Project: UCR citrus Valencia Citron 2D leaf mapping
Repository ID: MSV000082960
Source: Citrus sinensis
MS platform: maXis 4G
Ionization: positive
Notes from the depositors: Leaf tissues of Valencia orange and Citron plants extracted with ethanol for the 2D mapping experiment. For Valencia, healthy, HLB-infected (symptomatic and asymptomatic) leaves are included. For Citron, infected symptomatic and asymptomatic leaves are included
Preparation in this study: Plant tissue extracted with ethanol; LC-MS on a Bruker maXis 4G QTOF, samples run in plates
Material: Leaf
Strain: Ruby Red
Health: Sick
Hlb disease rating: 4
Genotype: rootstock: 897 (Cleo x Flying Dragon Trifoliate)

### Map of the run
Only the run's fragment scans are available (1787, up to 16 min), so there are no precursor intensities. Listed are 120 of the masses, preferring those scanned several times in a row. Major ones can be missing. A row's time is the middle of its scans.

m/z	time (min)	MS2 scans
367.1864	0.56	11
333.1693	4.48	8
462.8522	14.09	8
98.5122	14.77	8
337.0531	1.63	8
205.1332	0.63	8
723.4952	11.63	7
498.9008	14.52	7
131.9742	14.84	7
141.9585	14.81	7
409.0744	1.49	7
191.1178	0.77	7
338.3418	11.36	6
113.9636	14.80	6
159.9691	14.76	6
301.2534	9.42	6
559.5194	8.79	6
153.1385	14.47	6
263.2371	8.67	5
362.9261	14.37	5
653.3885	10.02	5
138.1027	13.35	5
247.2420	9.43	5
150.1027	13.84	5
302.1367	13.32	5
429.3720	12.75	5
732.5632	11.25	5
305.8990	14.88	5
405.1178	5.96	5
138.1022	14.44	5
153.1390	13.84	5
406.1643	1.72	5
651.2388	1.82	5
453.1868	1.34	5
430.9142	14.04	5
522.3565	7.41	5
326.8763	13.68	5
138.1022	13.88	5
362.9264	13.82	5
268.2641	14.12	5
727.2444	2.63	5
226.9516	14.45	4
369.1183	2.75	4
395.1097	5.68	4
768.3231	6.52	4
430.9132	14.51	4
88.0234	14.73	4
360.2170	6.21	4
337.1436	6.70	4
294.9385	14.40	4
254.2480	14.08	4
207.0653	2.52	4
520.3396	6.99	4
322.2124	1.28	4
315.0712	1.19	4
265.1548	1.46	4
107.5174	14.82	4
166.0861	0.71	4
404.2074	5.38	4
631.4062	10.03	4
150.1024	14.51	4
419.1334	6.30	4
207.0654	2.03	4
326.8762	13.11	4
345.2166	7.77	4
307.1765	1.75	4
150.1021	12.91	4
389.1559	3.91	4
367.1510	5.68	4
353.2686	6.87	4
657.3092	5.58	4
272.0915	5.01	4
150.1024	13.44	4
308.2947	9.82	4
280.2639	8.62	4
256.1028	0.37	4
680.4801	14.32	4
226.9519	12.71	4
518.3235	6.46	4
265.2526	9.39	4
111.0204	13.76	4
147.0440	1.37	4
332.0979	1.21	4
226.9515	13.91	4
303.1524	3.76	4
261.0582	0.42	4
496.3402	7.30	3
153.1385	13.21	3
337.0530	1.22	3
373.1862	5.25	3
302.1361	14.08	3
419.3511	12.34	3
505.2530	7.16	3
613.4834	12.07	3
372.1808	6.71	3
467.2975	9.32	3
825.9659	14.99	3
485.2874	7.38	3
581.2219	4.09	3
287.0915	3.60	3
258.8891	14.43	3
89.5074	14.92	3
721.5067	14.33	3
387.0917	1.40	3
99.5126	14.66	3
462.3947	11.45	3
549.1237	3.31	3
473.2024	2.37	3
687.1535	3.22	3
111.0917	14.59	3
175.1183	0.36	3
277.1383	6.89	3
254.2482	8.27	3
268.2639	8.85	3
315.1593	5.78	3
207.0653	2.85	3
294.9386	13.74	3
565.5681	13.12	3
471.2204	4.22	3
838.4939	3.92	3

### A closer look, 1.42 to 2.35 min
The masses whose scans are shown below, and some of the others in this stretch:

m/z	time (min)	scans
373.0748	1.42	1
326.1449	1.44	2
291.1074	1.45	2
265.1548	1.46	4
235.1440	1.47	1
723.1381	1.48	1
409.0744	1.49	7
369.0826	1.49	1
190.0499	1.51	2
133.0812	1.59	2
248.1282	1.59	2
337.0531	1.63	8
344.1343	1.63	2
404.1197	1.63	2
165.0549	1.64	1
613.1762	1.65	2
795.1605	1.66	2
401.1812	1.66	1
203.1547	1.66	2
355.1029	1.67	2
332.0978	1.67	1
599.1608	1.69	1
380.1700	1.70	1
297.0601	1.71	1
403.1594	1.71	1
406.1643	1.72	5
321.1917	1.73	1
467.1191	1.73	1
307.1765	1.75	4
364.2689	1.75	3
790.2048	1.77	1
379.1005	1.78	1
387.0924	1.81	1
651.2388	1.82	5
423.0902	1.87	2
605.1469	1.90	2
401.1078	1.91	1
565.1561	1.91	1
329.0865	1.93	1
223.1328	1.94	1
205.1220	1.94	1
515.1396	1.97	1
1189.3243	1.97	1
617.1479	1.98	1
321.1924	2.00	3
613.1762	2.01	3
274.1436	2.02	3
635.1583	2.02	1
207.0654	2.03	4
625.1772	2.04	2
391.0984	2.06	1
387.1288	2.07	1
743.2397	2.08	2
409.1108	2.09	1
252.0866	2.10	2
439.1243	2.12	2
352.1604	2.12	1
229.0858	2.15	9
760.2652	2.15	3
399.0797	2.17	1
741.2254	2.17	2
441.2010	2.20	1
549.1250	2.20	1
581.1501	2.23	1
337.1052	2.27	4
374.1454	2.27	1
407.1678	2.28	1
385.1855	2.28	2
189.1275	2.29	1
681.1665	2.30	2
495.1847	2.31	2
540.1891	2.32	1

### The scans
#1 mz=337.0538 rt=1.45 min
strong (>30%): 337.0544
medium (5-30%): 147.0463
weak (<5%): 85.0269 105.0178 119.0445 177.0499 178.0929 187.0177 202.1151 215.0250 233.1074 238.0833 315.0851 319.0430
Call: Mass differences fit H2O to 319.0430.

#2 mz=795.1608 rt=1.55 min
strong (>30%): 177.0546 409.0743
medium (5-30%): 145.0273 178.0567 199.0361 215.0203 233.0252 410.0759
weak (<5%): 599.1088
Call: Composition C32H36NaO22+; not identified further. Estimated probability 0.97. Likely class: Organooxygen compounds.
Peak assignments: 177.0546 C10H9O3+; 199.0361 C10H8NaO3+; 409.0743 C16H18NaO11+

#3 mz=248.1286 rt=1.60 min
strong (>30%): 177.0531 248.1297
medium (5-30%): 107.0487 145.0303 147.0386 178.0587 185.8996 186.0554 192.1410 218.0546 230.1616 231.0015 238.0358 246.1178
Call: Composition C14H18NO3+; not identified further. A better scan would help confirm this.

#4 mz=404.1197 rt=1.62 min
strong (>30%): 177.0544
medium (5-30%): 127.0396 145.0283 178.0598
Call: Likely O-Feruloylgalactaric acid, COc1cc(C=CC(=O)OC(C(=O)O)C(O)C(O)C(O)C(=O)O)ccc1O (C16H18O11, [M+NH4]+). Estimated probability 0.80. Likely class: Organooxygen compounds.
Chance of each structure for C16H18O11 [M+NH4]+: O-Feruloylgalactaric acid, COc1cc(C=CC(=O)OC(C(=O)O)C(O)C(O)C(O)C(=O)O)ccc1O: 0.80; other: 0.20
Peak assignments: 127.0396 C6H7O3+; 145.0283 C9H5O2+; 177.0544 C10H9O3+ feruloyl acylium

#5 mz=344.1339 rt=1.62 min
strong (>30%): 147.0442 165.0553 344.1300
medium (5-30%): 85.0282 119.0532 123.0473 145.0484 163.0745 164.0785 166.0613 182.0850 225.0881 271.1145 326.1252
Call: Tentative composition C15H22NO8+. A better scan would help confirm this. Estimated probability 0.81.
Peak assignments: 85.0282 C4H5O2+; 147.0442 C9H7O2+; 165.0553 C9H9O3+

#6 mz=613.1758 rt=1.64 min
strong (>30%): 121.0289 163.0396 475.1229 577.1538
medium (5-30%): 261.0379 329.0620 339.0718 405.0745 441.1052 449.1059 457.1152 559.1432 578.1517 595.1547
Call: Composition C27H33O16+; not identified further.

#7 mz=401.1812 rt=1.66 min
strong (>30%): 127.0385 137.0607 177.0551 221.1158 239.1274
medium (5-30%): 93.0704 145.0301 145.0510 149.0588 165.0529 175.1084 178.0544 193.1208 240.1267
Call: Ion C19H29O9+, likely [M+H]+ of C19H28O9; structure open. Estimated probability 0.77.
Chance of each structure for C19H28O9 [M+H]+: Hexose +, CC1=CC(=O)CC(C)(C)C1(O)C=CC(=O)COC1OC(CO)C(O)C(O)C1O: 0.15; CC(=O)C=CC12OC1(C)C(=O)C(OC1OC(CO)C(O)C(O)C1O)CC2(C)C: 0.15; other: 0.70
Peak assignments: 93.0704 C7H9+; 127.0385 C6H7O3+; 137.0607 C8H9O2+; 177.0551 C10H9O3+; 239.1274 C13H19O4+

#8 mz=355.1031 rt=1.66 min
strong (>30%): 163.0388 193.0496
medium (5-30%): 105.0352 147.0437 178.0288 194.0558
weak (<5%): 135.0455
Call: Ion C16H19O9+, likely [M+H]+ of C16H18O9; structure open. Estimated probability 0.75.
Peak assignments: 147.0437 C9H7O2+; 163.0388 C9H7O3+; 193.0496 C10H9O4+

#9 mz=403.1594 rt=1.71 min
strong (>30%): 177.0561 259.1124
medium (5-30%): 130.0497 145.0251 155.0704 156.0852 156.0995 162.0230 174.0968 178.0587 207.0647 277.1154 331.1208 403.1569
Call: By mass alone: 155.0704 C8H11O3+, 130.0497 C5H8NO3+.

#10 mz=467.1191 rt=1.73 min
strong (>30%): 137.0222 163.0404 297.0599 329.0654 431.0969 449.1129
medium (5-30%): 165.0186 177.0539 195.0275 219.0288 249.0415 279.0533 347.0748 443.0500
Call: Tentative composition C21H23O12+.

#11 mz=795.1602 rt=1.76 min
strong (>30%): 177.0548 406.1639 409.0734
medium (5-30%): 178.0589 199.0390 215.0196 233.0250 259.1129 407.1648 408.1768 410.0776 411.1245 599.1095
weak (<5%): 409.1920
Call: Appears at about the same time as scan 4, and together they fit one molecule, C16H18O11, as [M+NH4]+ there and [2M+Na]+ here. [2M+Na]+ of C16H18O11; probably O-Feruloylgalactaric acid, COc1cc(C=CC(=O)OC(C(=O)O)C(O)C(O)C(O)C(=O)O)ccc1O or a near isomer. Another ion of the same compound would help confirm this. Estimated probability 0.73.
Peak assignments: 177.0548 C10H9O3+; 199.0390 C12H7O3+; 215.0196 C8H7O7+; 259.1129 C19H15O+; 406.1639 C21H26O8+•; 409.0734 C16H18NaO11+; 411.1245 C26H19O5+; 599.1095 C21H27O20+

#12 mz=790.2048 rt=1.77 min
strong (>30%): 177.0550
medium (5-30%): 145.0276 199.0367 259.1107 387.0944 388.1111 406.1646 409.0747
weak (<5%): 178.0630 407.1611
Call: [2M+NH4]+ of C16H18O11; probably O-Feruloylgalactaric acid, COc1cc(C=CC(=O)OC(C(=O)O)C(O)C(O)C(O)C(=O)O)ccc1O or a near isomer. Another ion of the same compound would help confirm this. Estimated probability 0.78.
Peak assignments: 145.0276 C9H5O2+; 177.0550 C10H9O3+; 387.0944 C19H17NO8+•; 406.1646 C24H24NO5+

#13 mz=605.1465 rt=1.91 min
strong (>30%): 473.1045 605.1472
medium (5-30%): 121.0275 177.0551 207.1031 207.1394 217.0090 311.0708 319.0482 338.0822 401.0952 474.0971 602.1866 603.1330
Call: Tentative composition C26H30NaO15+. A better scan would help confirm this.

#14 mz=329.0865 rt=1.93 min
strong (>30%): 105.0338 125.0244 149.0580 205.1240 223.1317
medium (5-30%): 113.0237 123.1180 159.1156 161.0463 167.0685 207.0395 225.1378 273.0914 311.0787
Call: Tentative composition C14H17O9+.

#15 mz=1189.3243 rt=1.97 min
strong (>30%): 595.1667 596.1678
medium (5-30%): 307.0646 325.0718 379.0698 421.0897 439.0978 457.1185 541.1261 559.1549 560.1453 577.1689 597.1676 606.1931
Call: Tentative composition C54H61O30+. Much of the strong signal is not assigned to this ion.

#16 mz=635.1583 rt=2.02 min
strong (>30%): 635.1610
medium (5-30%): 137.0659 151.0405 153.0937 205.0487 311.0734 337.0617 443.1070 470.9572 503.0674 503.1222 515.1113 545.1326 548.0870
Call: Tentative composition C27H32NaO16+. A better scan would help confirm this.

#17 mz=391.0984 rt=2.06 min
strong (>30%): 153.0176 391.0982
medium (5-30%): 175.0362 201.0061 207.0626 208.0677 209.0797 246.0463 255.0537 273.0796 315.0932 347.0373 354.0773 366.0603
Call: Tentative composition C17H20NaO9+. Another ion of the same compound would help confirm this.

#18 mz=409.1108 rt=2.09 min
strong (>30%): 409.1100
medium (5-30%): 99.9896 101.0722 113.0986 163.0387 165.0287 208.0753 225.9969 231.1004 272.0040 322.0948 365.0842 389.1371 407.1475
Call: Tentative composition C17H22NaO10+. A better scan would help confirm this.

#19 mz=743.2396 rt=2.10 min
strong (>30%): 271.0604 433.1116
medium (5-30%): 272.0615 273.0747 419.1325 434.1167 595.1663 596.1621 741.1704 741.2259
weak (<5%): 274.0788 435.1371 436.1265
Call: Ion C33H43O19+, likely [M+H]+ of C33H42O19; structure open. A better scan would help confirm this. Estimated probability 0.92.
Peak assignments: 271.0604 C15H11O5+; 595.1663 C27H31O15+

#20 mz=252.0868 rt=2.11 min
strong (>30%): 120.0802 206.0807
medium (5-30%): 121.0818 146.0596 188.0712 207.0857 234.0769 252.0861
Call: Likely n-carboxyacetyl-d-phenylalanine, O=C(O)CC(=O)NC(Cc1ccccc1)C(=O)O (C12H13NO5, [M+H]+). Estimated probability 0.72.
Chance of each structure for C12H13NO5 [M+H]+: n-carboxyacetyl-d-phenylalanine, O=C(O)CC(=O)NC(Cc1ccccc1)C(=O)O: 0.72; other: 0.28
Peak assignments: 120.0802 C8H10N+ phenylalanine immonium; 146.0596 C9H8NO+; 188.0712 C11H10NO2+ (CH2O2 + H2O lost); 206.0807 C11H12NO3+ (CH2O2 lost); 234.0769 C12H12NO4+ (H2O lost); 252.0861 precursor

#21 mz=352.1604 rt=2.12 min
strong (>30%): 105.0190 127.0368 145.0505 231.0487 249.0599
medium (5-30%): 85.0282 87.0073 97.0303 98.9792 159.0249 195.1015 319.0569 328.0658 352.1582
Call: Tentative composition C14H26NO9+. Another ion of the same compound would help confirm this. Estimated probability 0.54.
Peak assignments: 85.0282 C4H5O2+; 87.0073 C3H3O3+; 105.0190 C3H5O4+; 145.0505 C6H9O4+; 195.1015 C11H15O3+; 249.0599 C9H13O8+; 352.1582 precursor

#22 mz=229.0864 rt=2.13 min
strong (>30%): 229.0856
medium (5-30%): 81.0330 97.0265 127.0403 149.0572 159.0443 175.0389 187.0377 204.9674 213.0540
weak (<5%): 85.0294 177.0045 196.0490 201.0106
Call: Tentative composition C14H13O3+.

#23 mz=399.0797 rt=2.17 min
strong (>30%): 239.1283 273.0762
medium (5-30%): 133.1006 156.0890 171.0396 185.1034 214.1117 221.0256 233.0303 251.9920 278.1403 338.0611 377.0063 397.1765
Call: No confident match or formula.

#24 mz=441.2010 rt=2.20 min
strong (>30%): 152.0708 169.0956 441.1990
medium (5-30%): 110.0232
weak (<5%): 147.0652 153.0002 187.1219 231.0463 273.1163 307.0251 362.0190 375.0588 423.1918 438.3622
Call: By mass alone: 152.0708 C8H10NO2+, 147.0652 C6H11O4+, 110.0232 C5H4NO2+.

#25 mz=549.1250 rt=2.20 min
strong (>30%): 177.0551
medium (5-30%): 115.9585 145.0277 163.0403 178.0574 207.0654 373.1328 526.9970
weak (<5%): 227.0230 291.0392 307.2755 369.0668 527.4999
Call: Ion C25H25O14+, likely [M+H]+ of C25H24O14; structure open. A better scan would help confirm this. Estimated probability 0.84.
Peak assignments: 145.0277 C9H5O2+; 177.0551 C10H9O3+; 207.0654 C11H11O4+; 369.0668 C12H17O13+

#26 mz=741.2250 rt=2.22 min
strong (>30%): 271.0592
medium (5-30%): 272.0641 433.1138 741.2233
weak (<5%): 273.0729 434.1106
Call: Composition C33H41O19+; not identified further.

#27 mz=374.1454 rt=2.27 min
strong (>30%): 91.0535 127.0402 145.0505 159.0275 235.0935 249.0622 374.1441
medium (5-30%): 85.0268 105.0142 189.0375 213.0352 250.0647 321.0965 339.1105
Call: Tentative composition C16H24NO9+. A better scan would help confirm this.

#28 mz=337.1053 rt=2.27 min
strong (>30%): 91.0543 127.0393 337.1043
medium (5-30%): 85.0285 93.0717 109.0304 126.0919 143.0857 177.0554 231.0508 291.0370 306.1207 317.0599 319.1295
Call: By mass alone: 143.0857 C11H11+, 127.0393 C6H7O3+, 126.0919 C7H12NO+, 91.0543 C7H7+, 85.0285 C4H5O2+. Commonly read as 91.0543 (benzyl or tropylium), though other structures fit.

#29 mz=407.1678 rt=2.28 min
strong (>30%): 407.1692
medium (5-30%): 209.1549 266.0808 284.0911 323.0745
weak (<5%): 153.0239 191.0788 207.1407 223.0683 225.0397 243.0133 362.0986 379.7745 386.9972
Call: Tentative composition C19H28NaO8+. Another ion of the same compound would help confirm this.

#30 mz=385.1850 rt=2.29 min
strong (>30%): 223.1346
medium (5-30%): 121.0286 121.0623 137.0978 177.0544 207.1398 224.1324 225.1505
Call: Tentative composition C19H29O8+. A better scan would help confirm this.

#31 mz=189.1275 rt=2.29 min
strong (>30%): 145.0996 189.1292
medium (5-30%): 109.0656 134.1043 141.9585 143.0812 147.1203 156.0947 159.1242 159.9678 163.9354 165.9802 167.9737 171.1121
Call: No confident match or formula.

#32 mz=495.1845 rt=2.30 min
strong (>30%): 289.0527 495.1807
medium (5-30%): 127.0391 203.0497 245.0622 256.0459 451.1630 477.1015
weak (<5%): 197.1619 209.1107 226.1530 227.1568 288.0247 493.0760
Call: By mass alone: 127.0391 C6H7O3+.

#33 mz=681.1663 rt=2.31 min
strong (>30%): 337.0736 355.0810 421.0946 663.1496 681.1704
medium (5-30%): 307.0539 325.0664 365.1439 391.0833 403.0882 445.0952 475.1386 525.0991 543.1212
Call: Composition C30H33O18+; not identified further.

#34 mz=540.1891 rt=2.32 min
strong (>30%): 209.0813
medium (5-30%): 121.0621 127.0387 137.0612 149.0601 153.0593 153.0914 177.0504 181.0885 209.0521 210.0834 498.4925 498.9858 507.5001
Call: By mass alone: 153.0914 C9H13O2+, 127.0387 C6H7O3+.

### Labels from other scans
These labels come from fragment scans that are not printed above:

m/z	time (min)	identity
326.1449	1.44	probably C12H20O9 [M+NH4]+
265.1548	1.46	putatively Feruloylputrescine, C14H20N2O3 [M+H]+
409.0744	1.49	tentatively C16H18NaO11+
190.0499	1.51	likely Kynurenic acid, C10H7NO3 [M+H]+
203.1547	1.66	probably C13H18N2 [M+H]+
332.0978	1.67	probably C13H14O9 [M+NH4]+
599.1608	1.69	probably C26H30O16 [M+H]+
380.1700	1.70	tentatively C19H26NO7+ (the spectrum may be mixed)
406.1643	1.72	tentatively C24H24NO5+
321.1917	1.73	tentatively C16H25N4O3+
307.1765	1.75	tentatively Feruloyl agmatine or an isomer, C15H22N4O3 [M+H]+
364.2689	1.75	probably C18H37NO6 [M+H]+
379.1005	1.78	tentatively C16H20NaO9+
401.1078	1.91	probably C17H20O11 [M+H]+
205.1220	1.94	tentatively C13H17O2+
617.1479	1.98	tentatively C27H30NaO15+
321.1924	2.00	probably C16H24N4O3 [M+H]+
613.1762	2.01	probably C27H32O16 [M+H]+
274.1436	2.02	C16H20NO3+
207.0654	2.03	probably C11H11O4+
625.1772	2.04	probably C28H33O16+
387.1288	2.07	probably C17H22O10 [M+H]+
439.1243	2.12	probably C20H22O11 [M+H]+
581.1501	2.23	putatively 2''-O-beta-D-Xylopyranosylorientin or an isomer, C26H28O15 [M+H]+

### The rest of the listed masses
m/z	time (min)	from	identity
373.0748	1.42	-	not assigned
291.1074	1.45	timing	probably [M+H-H2O]+ of the molecule that gives 326.1449 (C12H20O9)
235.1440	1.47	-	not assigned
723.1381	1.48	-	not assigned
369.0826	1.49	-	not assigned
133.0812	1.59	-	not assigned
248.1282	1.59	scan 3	probably C14H18NO3+
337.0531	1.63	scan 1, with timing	probably [M+Na]+ of the molecule that gives 332.0978 (C13H14O9)
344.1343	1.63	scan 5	tentatively C15H22NO8+
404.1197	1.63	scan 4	likely O-Feruloylgalactaric acid, C16H18O11 [M+NH4]+
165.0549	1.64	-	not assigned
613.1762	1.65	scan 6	probably C27H33O16+
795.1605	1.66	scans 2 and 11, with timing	probably [2M+Na]+ of the molecule that gives 404.1197 (likely O-Feruloylgalactaric acid)
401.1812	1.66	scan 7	probably C19H28O9 [M+H]+
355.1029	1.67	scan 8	probably C16H18O9 [M+H]+
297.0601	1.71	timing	probably [M+H-H2O]+ of the molecule that gives 332.0978 (C13H14O9)
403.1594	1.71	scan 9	not assigned
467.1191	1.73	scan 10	tentatively C21H23O12+
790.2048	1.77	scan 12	likely O-Feruloylgalactaric acid or an isomer, C16H18O11 [2M+NH4]+
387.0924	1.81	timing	probably [M+H]+ of the molecule that gives 790.2048 (likely O-Feruloylgalactaric acid or an isomer)
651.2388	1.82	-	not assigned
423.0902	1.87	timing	probably [M+Na]+ of the molecule that gives 401.1078 (C17H20O11)
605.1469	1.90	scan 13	tentatively C26H30NaO15+
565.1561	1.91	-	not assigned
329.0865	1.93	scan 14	tentatively C14H17O9+
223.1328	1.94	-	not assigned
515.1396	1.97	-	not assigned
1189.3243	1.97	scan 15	tentatively C54H61O30+ (the spectrum may be mixed)
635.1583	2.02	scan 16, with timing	probably [M+Na]+ of the molecule that gives 613.1762 (C27H32O16)
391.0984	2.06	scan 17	tentatively C17H20NaO9+
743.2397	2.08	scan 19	probably C33H42O19 [M+H]+
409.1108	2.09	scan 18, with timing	probably [M+Na]+ of the molecule that gives 387.1288 (C17H22O10)
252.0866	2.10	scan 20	likely n-carboxyacetyl-d-phenylalanine, C12H13NO5 [M+H]+
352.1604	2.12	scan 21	tentatively C14H26NO9+
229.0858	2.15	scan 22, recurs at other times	tentatively C14H13O3+ (perhaps background, or a peak's tail)
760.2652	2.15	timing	probably [M+NH4]+ of the molecule that gives 743.2397 (C33H42O19)
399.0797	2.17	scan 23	not assigned
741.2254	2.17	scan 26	probably C33H41O19+
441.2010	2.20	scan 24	not assigned
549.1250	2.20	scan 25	probably C25H24O14 [M+H]+
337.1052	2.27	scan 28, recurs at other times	not assigned (perhaps background, or a peak's tail)
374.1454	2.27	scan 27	tentatively C16H24NO9+
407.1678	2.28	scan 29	tentatively C19H28NaO8+
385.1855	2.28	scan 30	tentatively C19H29O8+
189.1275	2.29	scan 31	not assigned
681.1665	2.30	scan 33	probably C30H33O18+
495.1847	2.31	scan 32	not assigned
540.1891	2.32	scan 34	not assigned

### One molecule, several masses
- At 1.44 min, 2 masses probably come from one molecule, C12H20O9: 326.1449 [M+NH4]+ and 291.1074 [M+H-H2O]+.
- At 1.63 min, 2 masses probably come from one molecule, likely O-Feruloylgalactaric acid (C16H18O11): 404.1197 [M+NH4]+ and 795.1605 [2M+Na]+.
- At 1.67 min, 3 masses probably come from one molecule, C13H14O9: 332.0978 [M+NH4]+, 337.0531 [M+Na]+ and 297.0601 [M+H-H2O]+.
- At 1.77 min, 2 masses probably come from one molecule, likely O-Feruloylgalactaric acid or an isomer (C16H18O11): 790.2048 [2M+NH4]+ and 387.0924 [M+H]+.
- At 1.91 min, 2 masses probably come from one molecule, C17H20O11: 401.1078 [M+H]+ and 423.0902 [M+Na]+.
- At 2.01 min, 2 masses probably come from one molecule, C27H32O16: 613.1762 [M+H]+ and 635.1583 [M+Na]+.
- At 2.07 min, 2 masses probably come from one molecule, C17H22O10: 387.1288 [M+H]+ and 409.1108 [M+Na]+.
- At 2.08 min, 2 masses probably come from one molecule, C33H42O19: 743.2397 [M+H]+ and 760.2652 [M+NH4]+.